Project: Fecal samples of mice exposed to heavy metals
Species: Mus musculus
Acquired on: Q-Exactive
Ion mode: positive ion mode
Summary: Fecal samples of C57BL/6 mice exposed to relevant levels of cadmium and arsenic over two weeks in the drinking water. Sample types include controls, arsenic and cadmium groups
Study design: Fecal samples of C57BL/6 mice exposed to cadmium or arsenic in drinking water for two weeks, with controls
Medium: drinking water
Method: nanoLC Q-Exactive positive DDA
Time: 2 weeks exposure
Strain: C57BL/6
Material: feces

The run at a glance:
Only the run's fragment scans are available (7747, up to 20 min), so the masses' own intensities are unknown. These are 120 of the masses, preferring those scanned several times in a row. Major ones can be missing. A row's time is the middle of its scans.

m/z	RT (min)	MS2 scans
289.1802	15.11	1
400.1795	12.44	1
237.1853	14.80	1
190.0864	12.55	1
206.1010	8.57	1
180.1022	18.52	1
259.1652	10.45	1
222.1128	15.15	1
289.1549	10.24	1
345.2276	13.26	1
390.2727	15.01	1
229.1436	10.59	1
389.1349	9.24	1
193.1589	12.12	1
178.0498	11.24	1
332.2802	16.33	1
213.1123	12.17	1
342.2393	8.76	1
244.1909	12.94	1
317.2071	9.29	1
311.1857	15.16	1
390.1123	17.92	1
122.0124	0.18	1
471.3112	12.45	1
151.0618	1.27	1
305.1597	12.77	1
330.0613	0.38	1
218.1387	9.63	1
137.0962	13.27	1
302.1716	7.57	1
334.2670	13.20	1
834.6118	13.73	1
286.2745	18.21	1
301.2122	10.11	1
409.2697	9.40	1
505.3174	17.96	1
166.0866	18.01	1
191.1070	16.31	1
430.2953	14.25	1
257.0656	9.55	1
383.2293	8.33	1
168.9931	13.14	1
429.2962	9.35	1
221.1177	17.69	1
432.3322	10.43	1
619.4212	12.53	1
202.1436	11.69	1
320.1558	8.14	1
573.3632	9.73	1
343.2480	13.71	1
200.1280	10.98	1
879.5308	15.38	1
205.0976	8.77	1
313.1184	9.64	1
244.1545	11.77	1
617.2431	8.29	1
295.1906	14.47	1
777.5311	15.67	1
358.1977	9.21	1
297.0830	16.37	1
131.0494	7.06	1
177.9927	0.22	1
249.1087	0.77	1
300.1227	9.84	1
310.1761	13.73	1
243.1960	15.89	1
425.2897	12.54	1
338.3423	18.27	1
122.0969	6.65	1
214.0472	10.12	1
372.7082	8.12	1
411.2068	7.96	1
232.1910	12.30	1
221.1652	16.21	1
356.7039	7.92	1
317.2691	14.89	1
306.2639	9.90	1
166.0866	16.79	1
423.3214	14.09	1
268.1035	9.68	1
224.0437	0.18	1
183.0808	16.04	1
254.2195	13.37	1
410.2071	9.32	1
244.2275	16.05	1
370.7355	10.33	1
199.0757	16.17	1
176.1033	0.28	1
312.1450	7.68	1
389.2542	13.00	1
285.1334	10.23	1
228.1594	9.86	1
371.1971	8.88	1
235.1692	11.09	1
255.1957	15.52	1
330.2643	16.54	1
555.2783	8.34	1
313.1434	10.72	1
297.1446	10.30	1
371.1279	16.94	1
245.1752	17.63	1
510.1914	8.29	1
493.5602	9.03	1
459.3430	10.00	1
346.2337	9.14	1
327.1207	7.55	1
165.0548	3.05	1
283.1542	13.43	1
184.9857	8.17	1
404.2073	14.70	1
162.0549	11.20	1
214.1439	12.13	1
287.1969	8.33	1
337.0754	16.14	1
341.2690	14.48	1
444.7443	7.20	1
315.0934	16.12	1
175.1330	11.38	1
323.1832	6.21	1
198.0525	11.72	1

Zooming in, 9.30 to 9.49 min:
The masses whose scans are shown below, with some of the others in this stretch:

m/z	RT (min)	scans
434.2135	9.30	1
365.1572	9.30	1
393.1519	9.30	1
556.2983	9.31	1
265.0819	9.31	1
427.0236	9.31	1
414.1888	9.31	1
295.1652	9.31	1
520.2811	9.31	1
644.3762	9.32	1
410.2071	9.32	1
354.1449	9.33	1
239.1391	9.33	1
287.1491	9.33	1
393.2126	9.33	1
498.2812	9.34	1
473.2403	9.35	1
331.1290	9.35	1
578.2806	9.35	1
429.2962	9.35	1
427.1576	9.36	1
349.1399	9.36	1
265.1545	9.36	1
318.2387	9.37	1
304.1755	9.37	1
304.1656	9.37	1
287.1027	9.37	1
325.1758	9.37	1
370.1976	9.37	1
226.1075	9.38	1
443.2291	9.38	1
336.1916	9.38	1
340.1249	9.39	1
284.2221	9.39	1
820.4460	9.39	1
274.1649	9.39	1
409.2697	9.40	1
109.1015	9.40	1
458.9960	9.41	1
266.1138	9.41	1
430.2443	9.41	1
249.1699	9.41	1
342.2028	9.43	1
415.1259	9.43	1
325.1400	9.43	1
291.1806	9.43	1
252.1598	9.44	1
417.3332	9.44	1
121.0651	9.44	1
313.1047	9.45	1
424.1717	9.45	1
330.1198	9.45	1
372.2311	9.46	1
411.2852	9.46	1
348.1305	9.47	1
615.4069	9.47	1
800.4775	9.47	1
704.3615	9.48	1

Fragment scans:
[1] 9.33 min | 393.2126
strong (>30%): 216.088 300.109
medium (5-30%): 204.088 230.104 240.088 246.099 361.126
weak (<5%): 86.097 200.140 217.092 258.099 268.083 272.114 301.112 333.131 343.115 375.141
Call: Ion formula C19H29N4O5+; adduct and structure open. This scan alone may not settle the call.

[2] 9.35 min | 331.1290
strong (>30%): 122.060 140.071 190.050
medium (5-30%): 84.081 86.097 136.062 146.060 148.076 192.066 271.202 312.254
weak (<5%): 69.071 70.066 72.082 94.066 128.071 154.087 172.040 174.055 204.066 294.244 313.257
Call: Ion formula probably C12H24N2NaO5S+. Another ion of the same compound would help confirm this. Confidence 0.59.
Fragment ions:
  70.066: C4H8N+
  72.082: C4H10N+
  84.081: C5H10N+
  86.097: C5H12N+
  94.066: C6H8N+
  122.060: C7H8NO+
  136.062: C4H10NO4+ (C8H14NNaOS lost)
  140.071: C7H10NO2+
  146.060: C9H8NO+
  148.076: C9H10NO+

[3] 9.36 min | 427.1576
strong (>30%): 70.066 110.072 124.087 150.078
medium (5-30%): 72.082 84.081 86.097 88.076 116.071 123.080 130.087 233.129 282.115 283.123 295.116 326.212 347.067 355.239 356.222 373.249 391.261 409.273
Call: Tentatively CC(O)C(NC(=O)N(C)c1ncnc2c1ncn2C1OC(CO)C(O)C1O)C(=O)O (C16H22N6O8, [M+H]+). Confidence 0.59. Class: Purine nucleosides. This scan alone may not settle the call.
Ranked candidates for C16H22N6O8 [M+H]+:
  0.59 CC(O)C(NC(=O)N(C)c1ncnc2c1ncn2C1OC(CO)C(O)C1O)C(=O)O
  0.03 CN(C(=O)NC1OCC(O)C1O)c1ncnc2c1ncn2C1OC(CO)C(O)C1O
  0.03 CC(O)C(NC(=O)N(C)c1ncnc2c1ncn2C1(CO)OCC(O)C1O)C(=O)O
  0.35 none of these
Fragment ions:
  70.066: C4H8N+
  72.082: C4H10N+
  84.081: C5H10N+
  86.097: C5H12N+
  88.076: C4H10NO+
  110.072: C5H8N3+
  116.071: C5H10NO2+
  123.080: C6H9N3+•
  124.087: C6H10N3+
  130.087: C6H12NO2+
  233.129: C13H17N2O2+ (C3H6N4O6 lost)
  295.116: C11H15N6O4+ (C5H8O4 lost)

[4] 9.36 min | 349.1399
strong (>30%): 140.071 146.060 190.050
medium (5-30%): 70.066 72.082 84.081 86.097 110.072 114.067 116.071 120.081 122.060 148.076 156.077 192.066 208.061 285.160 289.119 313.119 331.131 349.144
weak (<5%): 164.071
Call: Likely formula C17H20N2O6 ([M+H]+, ion C17H21N2O6+). Confidence 0.81.
Fragment ions:
  70.066: C4H8N+
  72.082: C4H10N+
  84.081: C5H10N+
  86.097: C5H12N+
  116.071: C5H10NO2+
  120.081: C8H10N+
  122.060: C7H8NO+
  140.071: C7H10NO2+
  146.060: C9H8NO+
  148.076: C9H10NO+
  164.071: C9H10NO2+ (C8H11NO4 lost)
  190.050: C10H8NO3+ (C7H13NO3 lost)
  192.066: C10H10NO3+ (C7H11NO3 lost)
  208.061: C10H10NO4+ (C7H11NO2 lost)
  289.119: C15H17N2O4+ (C2H4O2 lost)
  313.119: C17H17N2O4+ (2 H2O lost)
  331.131: C17H19N2O5+ (H2O lost)
  349.144: C17H21N2O6+ (precursor)

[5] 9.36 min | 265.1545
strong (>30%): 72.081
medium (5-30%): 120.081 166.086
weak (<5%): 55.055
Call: Likely Valylphenylalanine, CC(C)C(N)C(=O)NC(Cc1ccccc1)C(=O)O or a close isomer (C14H20N2O3, [M+H]+). Confidence 0.77. Class: Carboxylic acids and derivatives.
Fragment ions:
  55.055: C4H7+
  72.081: C4H10N+ (C10H11NO3 lost)
  120.081: C8H10N+ (C6H11NO3 lost)
  166.086: C9H12NO2+ (C5H9NO lost)

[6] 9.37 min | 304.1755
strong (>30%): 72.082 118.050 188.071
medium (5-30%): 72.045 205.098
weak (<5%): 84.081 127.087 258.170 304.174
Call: Ion formula probably C14H26NO6+. Confidence 0.62.
Ranked candidates for C14H25NO6 [M+H]+:
  0.23 CC(C)(C)OC(=O)CN(CC(=O)O)CC(=O)OC(C)(C)C
  0.77 none of these
Fragment ions:
  72.045: C3H6NO+
  72.082: C4H10N+
  118.050: C4H8NO3+ (C10H18O3 lost)
  188.071: C11H10NO2+
  258.170: C13H24NO4+ (CH2O2 lost)
  304.174: C14H26NO6+ (precursor)

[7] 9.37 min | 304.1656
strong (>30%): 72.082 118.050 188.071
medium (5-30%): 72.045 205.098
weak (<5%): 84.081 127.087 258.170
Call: Likely Val-trp, CC(C)C(N)C(=O)NC(Cc1c[nH]c2ccccc12)C(=O)O or a close isomer (C16H21N3O3, [M+H]+). Confidence 0.85. Class: Carboxylic acids and derivatives.
Fragment ions:
  72.045: C3H6NO+
  72.082: C4H10N+
  118.050: C4H8NO3+ (C12H14N2 lost)
  188.071: C11H10NO2+ (C5H12N2O lost)
  205.098: C11H13N2O2+ (C5H9NO lost)

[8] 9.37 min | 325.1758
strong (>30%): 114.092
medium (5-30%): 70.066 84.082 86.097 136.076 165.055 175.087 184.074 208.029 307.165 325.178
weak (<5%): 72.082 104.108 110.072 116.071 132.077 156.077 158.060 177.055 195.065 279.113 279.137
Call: Ion formula probably C16H25N2O5+. Confidence 0.84.
Fragment ions:
  70.066: C4H8N+
  72.082: C4H10N+
  84.082: C5H10N+
  86.097: C5H12N+
  114.092: C6H12NO+
  136.076: C8H10NO+ (C8H15NO4 lost)
  165.055: C9H9O3+ (C7H16N2O2 lost)
  175.087: C10H11N2O+ (C6H14O4 lost)
  307.165: C16H23N2O4+ (H2O lost)
  325.178: C16H25N2O5+ (precursor)

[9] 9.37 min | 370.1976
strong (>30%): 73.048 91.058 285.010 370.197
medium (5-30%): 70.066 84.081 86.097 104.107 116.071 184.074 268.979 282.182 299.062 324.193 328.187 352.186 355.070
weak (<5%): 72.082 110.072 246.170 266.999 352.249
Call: Neutral losses: C2H2O to 328.187, CH2O2 to 324.193. By mass alone: 116.071 C5H10NO2+, 104.107 C5H14NO+, 86.097 C5H12N+, 84.081 C5H10N+, 70.066 C4H8N+. Possible markers: 104.107 (choline).

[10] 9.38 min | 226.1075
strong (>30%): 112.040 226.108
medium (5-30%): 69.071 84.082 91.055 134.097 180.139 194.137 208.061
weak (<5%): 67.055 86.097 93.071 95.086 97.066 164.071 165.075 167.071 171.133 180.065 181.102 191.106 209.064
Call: Ion formula probably C11H16NO4+. Confidence 0.85.
Fragment ions:
  67.055: C5H7+ (C6H9NO4 lost)
  69.071: C5H9+ (C6H7NO4 lost)
  84.082: C5H10N+ (C6H6O4 lost)
  86.097: C5H12N+ (C6H4O4 lost)
  91.055: C7H7+ (C4H9NO4 lost)
  93.071: C7H9+ (C4H7NO4 lost)
  95.086: C7H11+ (C4H5NO4 lost)
  97.066: C6H9O+ (C5H7NO3 lost)
  112.040: C5H6NO2+ (C6H10O2 lost)
  134.097: C9H12N+ (C2H4O4 lost)
  164.071: C9H10NO2+ (C2H6O2 lost)
  167.071: C9H11O3+ (C2H5NO lost)
  226.108: C11H16NO4+ (precursor)

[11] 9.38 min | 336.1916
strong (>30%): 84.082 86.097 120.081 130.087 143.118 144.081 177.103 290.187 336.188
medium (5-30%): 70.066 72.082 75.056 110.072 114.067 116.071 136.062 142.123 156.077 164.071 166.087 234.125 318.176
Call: [M+H]+ of C17H25N3O4; a weak lead is Gly-Leu-Phe, CC(C)CC(NC(=O)CN)C(=O)NC(Cc1ccccc1)C(=O)O or something close to it. Confidence 0.51.
Ranked candidates for C17H25N3O4 [M+H]+:
  0.21 Gly-Leu-Phe, CC(C)CC(NC(=O)CN)C(=O)NC(Cc1ccccc1)C(=O)O
  0.06 Leu-Gly-Phe, CC(C)CC(N)C(=O)NCC(=O)NC(Cc1ccccc1)C(=O)O
  0.06 Gly-Ile-Phe, CCC(C)C(NC(=O)CN)C(=O)NC(Cc1ccccc1)C(=O)O
  0.05 Gly-Phe-Leu, CC(C)CC(NC(=O)C(Cc1ccccc1)NC(=O)CN)C(=O)O
  0.62 none of these
Fragment ions:
  70.066: C4H8N+
  72.082: C4H10N+
  75.056: C2H7N2O+
  84.082: C5H10N+
  86.097: C5H12N+
  110.072: C5H8N3+
  114.067: C4H8N3O+
  116.071: C5H10NO2+
  120.081: C8H10N+
  130.087: C6H12NO2+
  142.123: C8H16NO+ (C9H10N2O3 lost)
  143.118: C7H15N2O+ (C10H11NO3 lost)
  144.081: C10H10N+ (C7H16N2O4 lost)
  156.077: C6H10N3O2+ (C11H16O2 lost)
  164.071: C9H10NO2+ (C8H16N2O2 lost)
  166.087: C9H12NO2+ (C8H14N2O2 lost)
  177.103: C10H13N2O+ (C7H13NO3 lost)
  234.125: C12H16N3O2+ (C5H10O2 lost)
  290.187: C16H24N3O2+ (CH2O2 lost)

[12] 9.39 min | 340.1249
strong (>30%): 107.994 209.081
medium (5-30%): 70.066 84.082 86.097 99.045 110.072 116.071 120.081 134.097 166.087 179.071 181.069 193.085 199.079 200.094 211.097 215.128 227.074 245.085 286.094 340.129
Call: Ion formula probably C13H18N5O6+. This scan alone may not settle the call. Confidence 0.53.
Ranked candidates for C13H17N5O6 [M+H]+:
  0.15 CC(Nc1nc2c(ncn2C2CC(O)C(CO)O2)c(=O)[nH]1)C(=O)O
  0.85 none of these
Fragment ions:
  70.066: C4H8N+
  84.082: C5H10N+
  86.097: C5H12N+
  99.045: C5H7O2+
  107.994: CH2NO5+
  110.072: C5H8N3+
  116.071: C5H10NO2+
  120.081: C8H10N+
  134.097: C9H12N+
  166.087: C9H12NO2+ (C4H6N4O4 lost)
  179.071: C10H11O3+ (C3H7N5O3 lost)
  193.085: C9H11N3O2+•
  200.094: C10H10N5+ (C3H8O6 lost)
  286.094: C13H12N5O3+ (3 H2O lost)
  340.129: C13H18N5O6+ (precursor)

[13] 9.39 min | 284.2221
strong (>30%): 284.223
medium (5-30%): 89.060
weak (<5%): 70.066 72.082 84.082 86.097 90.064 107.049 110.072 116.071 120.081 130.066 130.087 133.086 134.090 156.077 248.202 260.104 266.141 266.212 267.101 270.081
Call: Ion formula probably C16H30NO3+. Confidence 0.83.
Fragment ions:
  70.066: C4H8N+
  72.082: C4H10N+
  84.082: C5H10N+
  86.097: C5H12N+ (C11H18O3 lost)
  107.049: C7H7O+
  116.071: C5H10NO2+ (C11H20O lost)
  120.081: C8H10N+
  130.066: C9H8N+
  130.087: C6H12NO2+ (C10H18O lost)
  248.202: C16H26NO+ (2 H2O lost)
  266.212: C16H28NO2+ (H2O lost)
  284.223: C16H30NO3+ (precursor)

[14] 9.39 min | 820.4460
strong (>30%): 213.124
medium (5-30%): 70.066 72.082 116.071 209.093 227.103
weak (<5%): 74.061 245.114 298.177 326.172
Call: By mass alone: 116.071 C5H10NO2+, 72.082 C4H10N+, 70.066 C4H8N+.

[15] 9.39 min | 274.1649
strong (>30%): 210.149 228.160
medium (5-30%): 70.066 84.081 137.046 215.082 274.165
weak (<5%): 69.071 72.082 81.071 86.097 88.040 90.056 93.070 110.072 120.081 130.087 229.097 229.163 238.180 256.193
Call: Likely formula C13H23NO5 ([M+H]+, ion C13H24NO5+). Confidence 0.97. Class: Carboxylic acids and derivatives.
Fragment ions:
  70.066: C4H8N+
  84.081: C5H10N+ (C8H14O5 lost)
  86.097: C5H12N+ (C8H12O5 lost)
  88.040: C3H6NO2+ (C10H18O3 lost)
  137.046: C4H9O5+ (C9H15N lost)
  210.149: C12H20NO2+ (CH2O2 + H2O lost)
  228.160: C12H22NO3+ (CH2O2 lost)
  274.165: C13H24NO5+ (precursor)

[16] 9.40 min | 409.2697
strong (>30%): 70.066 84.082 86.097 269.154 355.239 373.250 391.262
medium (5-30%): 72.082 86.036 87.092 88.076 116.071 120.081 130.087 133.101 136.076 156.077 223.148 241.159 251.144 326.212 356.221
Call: Ion formula probably C22H37N2O5+. This scan alone may not settle the call. Confidence 0.79.
Fragment ions:
  70.066: C4H8N+
  72.082: C4H10N+
  84.082: C5H10N+
  86.097: C5H12N+
  87.092: C4H11N2+
  88.076: C4H10NO+
  116.071: C5H10NO2+
  120.081: C8H10N+
  130.087: C6H12NO2+
  133.101: C10H13+
  136.076: C8H10NO+
  223.148: C17H19+
  326.212: C21H28NO2+
  355.239: C22H31N2O2+ (3 H2O lost)
  373.250: C22H33N2O3+ (2 H2O lost)
  391.262: C22H35N2O4+ (H2O lost)

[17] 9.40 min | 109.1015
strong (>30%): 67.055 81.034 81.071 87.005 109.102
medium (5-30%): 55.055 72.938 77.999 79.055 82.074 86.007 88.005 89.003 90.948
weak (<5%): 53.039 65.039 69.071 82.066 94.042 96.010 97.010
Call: Ion formula C8H13+; adduct and structure open.

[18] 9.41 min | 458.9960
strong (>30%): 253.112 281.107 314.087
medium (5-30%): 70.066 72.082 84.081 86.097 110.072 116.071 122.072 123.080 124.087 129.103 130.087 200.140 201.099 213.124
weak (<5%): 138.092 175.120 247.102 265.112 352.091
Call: By mass alone: 124.087 C6H10N3+, 122.072 C6H8N3+, 116.071 C5H10NO2+, 110.072 C5H8N3+, 86.097 C5H12N+, 84.081 C5H10N+, 72.082 C4H10N+, 70.066 C4H8N+. Possible markers: 110.072 (histidine immonium), 70.066 (proline immonium).

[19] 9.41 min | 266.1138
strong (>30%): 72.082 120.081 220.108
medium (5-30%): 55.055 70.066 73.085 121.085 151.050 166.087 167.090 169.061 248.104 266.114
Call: Ion formula C12H16N3O4+; adduct and structure open. Confidence 0.99. Class: Carboxylic acids and derivatives.
Fragment ions:
  55.055: C4H7+
  70.066: C4H8N+ (C8H8N2O4 lost)
  72.082: C4H10N+ (C8H6N2O4 lost)
  120.081: C8H10N+ (C4H6N2O4 lost)
  151.050: C7H7N2O2+ (C5H9NO2 lost)
  166.087: C9H12NO2+ (C3H4N2O2 lost)
  169.061: C7H9N2O3+ (C5H7NO lost)
  220.108: C11H14N3O2+ (CH2O2 lost)
  248.104: C12H14N3O3+ (H2O lost)
  266.114: C12H16N3O4+ (precursor)

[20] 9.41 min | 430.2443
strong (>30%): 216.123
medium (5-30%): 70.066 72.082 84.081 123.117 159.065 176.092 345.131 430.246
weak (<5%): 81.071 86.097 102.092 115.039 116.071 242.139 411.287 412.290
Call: Ion formula probably C21H36NO8+. Confidence 0.58.
Ranked candidates for C21H35NO8 [M+H]+:
  0.14 CC1(C)CC(OC(=O)CCCC(=O)O)CC(C)(C)N1CCOC(=O)CCCC(=O)O (in silico)
  0.86 none of these
Fragment ions:
  70.066: C4H8N+
  72.082: C4H10N+
  84.081: C5H10N+
  115.039: C5H7O3+
  123.117: C9H15+
  159.065: C7H11O4+
  176.092: C7H14NO4+
  216.123: C10H18NO4+
  242.139: C12H20NO4+ (C9H16O4 lost)
  430.246: C21H36NO8+ (precursor)

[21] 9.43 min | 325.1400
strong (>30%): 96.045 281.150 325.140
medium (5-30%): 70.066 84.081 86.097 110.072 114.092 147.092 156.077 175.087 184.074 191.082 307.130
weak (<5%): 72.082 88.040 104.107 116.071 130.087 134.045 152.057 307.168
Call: Ion formula probably C15H21N2O6+. Confidence 0.56.
Ranked candidates for C15H20N2O6 [M+H]+:
  0.05 CC(C)CC(N=CC=C1C=C(C(=O)O)NC(C(=O)O)C1)C(=O)O
  0.05 O=C(O)CCCCCNC=CC1=CC(C(=O)O)=NC(C(=O)O)C1 (in silico)
  0.03 CCC(C)C(N=CC=C1C=C(C(=O)O)NC(C(=O)O)C1)C(=O)O
  0.87 none of these
Fragment ions:
  70.066: C4H8N+
  72.082: C4H10N+
  84.081: C5H10N+
  86.097: C5H12N+
  88.040: C3H6NO2+
  96.045: C5H6NO+
  104.107: C5H14NO+
  114.092: C6H12NO+
  116.071: C5H10NO2+
  130.087: C6H12NO2+ (C9H9NO4 lost)
  134.045: C4H8NO4+ (C11H13NO2 lost)
  147.092: C9H11N2+ (C6H10O6 lost)
  175.087: C10H11N2O+ (C5H10O5 lost)
  191.082: C10H11N2O2+ (C5H10O4 lost)
  281.150: C14H21N2O4+ (CO2 lost)
  307.130: C15H19N2O5+ (H2O lost)
  325.140: C15H21N2O6+ (precursor)

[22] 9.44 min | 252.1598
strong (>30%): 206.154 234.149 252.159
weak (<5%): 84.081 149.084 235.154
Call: Likely formula C14H21NO3 ([M+H]+, ion C14H22NO3+). Confidence 0.93.
Ranked candidates for C14H21NO3 [M+H]+:
  0.10 CC(C)CC(NCCc1ccc(O)cc1)C(=O)O
  0.06 8-(5-hydroxy-6-methyl-2-pyridinyl)octanoic acid, Cc1nc(CCCCCCCC(=O)O)ccc1O
  0.05 2-[(2-hydroxy-2-phenylethyl)amino]-4-methylpentanoic acid, CC(C)CC(NCC(O)c1ccccc1)C(=O)O
  0.79 none of these
Fragment ions:
  206.154: C13H20NO+ (CH2O2 lost)
  234.149: C14H20NO2+ (H2O lost)
  252.159: C14H22NO3+ (precursor)

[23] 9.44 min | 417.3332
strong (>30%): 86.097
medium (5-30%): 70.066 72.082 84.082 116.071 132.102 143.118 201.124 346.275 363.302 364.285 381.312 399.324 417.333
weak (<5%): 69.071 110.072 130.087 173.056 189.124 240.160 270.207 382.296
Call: Likely formula C22H44N2O5 ([M+H]+, ion C22H45N2O5+). Confidence 0.76.
Fragment ions:
  70.066: C4H8N+
  72.082: C4H10N+
  84.082: C5H10N+
  86.097: C5H12N+
  116.071: C5H10NO2+
  130.087: C6H12NO2+
  132.102: C6H14NO2+
  143.118: C7H15N2O+
  173.056: C6H9N2O4+
  189.124: C8H17N2O3+
  201.124: C9H17N2O3+
  270.207: C15H28NO3+ (C7H17NO2 lost)
  346.275: C22H36NO2+
  363.302: C22H39N2O2+ (3 H2O lost)
  364.285: C22H38NO3+ (2 H2O + NH3 lost)
  381.312: C22H41N2O3+ (2 H2O lost)
  399.324: C22H43N2O4+ (H2O lost)
  417.333: C22H45N2O5+ (precursor)

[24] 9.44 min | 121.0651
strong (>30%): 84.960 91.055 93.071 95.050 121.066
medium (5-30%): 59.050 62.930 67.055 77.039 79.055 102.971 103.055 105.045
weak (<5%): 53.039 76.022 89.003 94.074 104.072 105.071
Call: Ion formula C8H9O+; adduct and structure open. Confidence 1.00.
Fragment ions:
  53.039: C4H5+ (C4H4O lost)
  67.055: C5H7+ (C3H2O lost)
  77.039: C6H5+ (C2H4O lost)
  79.055: C6H7+ (C2H2O lost)
  91.055: C7H7+ (CH2O lost)
  93.071: C7H9+ (CO lost)
  95.050: C6H7O+ (C2H2 lost)
  103.055: C8H7+ (H2O lost)
  121.066: C8H9O+ (precursor)

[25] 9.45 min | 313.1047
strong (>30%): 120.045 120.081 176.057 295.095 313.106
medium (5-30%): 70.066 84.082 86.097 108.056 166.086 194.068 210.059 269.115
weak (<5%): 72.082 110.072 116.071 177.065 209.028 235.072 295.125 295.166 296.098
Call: C14H12N6O3, [M+H]+: Pteroic acid or an isomer (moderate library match). Nc1nc(=O)c2nc(CNc3ccc(C(=O)O)cc3)cnc2[nH]1.
Fragment ions:
  108.056: C5H6N3+
  120.045: C7H6NO+ (C7H7N5O2 lost)
  176.057: C7H6N5O+ (C7H7NO2 lost)
  194.068: C7H8N5O2+ (C7H5NO lost)
  269.115: C13H13N6O+ (CO2 lost)
  295.095: C14H11N6O2+ (H2O lost)
  313.106: C14H13N6O3+ (precursor)

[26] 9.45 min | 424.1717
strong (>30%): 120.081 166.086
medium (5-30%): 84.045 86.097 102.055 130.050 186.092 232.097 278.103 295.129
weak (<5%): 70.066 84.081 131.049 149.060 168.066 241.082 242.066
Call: Likely formula C19H25N3O8 ([M+H]+, ion C19H26N3O8+). Confidence 1.00. Class: Carboxylic acids and derivatives.
Ranked candidates for C19H25N3O8 [M+H]+:
  0.17 NC(CCC(=O)NC(CCC(=O)NC(Cc1ccccc1)C(=O)O)C(=O)O)C(=O)O (in silico)
  0.03 NC(CCC(=O)NC(CCC(=O)O)C(=O)NC(Cc1ccccc1)C(=O)O)C(=O)O (in silico)
  0.80 none of these
Fragment ions:
  84.045: C4H6NO+
  86.097: C5H12N+
  102.055: C4H8NO2+
  120.081: C8H10N+
  130.050: C5H8NO3+
  149.060: C9H9O2+
  166.086: C9H12NO2+
  186.092: C12H12NO+
  232.097: C13H14NO3+ (C6H12N2O5 lost)
  241.082: C10H13N2O5+ (C9H13NO3 lost)
  278.103: C14H16NO5+ (C5H10N2O3 lost)
  295.129: C14H19N2O5+ (C5H7NO3 lost)

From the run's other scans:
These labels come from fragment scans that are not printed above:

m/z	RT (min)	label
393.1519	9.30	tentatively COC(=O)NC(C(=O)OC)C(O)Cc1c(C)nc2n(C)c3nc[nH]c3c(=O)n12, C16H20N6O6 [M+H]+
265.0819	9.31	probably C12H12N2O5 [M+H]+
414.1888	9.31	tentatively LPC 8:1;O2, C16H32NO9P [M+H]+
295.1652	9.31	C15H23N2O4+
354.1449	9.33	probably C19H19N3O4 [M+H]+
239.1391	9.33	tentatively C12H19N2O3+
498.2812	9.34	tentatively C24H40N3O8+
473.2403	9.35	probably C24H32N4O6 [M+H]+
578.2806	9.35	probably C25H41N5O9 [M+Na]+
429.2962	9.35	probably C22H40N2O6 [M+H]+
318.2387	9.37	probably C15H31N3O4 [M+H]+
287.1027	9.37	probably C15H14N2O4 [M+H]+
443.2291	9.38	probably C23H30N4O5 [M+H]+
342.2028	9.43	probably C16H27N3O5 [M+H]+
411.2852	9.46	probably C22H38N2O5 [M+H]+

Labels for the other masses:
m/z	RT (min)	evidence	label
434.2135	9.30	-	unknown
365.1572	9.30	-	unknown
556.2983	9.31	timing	probably [M+H]+ of the molecule that gives 578.2806 (C25H41N5O9)
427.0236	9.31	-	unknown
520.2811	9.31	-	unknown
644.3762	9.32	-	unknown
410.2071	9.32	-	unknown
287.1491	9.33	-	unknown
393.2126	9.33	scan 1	probably C19H29N4O5+
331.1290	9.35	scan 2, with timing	tentatively C12H24N2NaO5S+, though it may just be [M+H-H2O]+ of the molecule that gives 349.1399 (C17H20N2O6)
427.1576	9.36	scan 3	tentatively CC(O)C(NC(=O)N(C)c1ncnc2c1ncn2C1OC(CO)C(O)C1O)C(=O)O, C16H22N6O8 [M+H]+
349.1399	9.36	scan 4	probably C17H20N2O6 [M+H]+
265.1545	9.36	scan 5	likely Valylphenylalanine or an isomer, C14H20N2O3 [M+H]+
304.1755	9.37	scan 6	tentatively C14H26NO6+
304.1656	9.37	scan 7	likely Val-trp or an isomer, C16H21N3O3 [M+H]+
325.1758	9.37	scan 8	tentatively C16H25N2O5+
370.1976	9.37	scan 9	unknown
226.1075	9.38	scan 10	tentatively C11H16NO4+
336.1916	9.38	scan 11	tentatively Gly-Leu-Phe or an isomer, C17H25N3O4 [M+H]+
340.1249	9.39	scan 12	tentatively C13H18N5O6+
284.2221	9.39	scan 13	tentatively C16H30NO3+
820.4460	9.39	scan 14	unknown
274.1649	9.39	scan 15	probably C13H23NO5 [M+H]+
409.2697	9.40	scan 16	tentatively C22H37N2O5+
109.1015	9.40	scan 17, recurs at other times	probably C8H13+ (perhaps background, or a peak's tail)
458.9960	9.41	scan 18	unknown
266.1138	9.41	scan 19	C12H16N3O4+
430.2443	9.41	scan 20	tentatively C21H36NO8+
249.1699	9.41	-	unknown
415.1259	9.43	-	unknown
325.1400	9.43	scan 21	tentatively C15H21N2O6+
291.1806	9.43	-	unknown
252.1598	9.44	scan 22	probably C14H21NO3 [M+H]+
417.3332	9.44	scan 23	probably C22H44N2O5 [M+H]+
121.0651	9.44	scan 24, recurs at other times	C8H9O+ (perhaps background, or a peak's tail)
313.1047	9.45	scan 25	tentatively Pteroic acid or an isomer, C14H12N6O3 [M+H]+
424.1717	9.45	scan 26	probably C19H25N3O8 [M+H]+
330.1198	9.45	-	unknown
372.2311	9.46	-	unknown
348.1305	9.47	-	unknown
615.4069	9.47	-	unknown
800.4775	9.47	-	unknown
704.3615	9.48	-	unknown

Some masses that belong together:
- At 9.35 min, 2 masses probably come from one molecule, C25H41N5O9: 578.2806 [M+Na]+ and 556.2983 [M+H]+.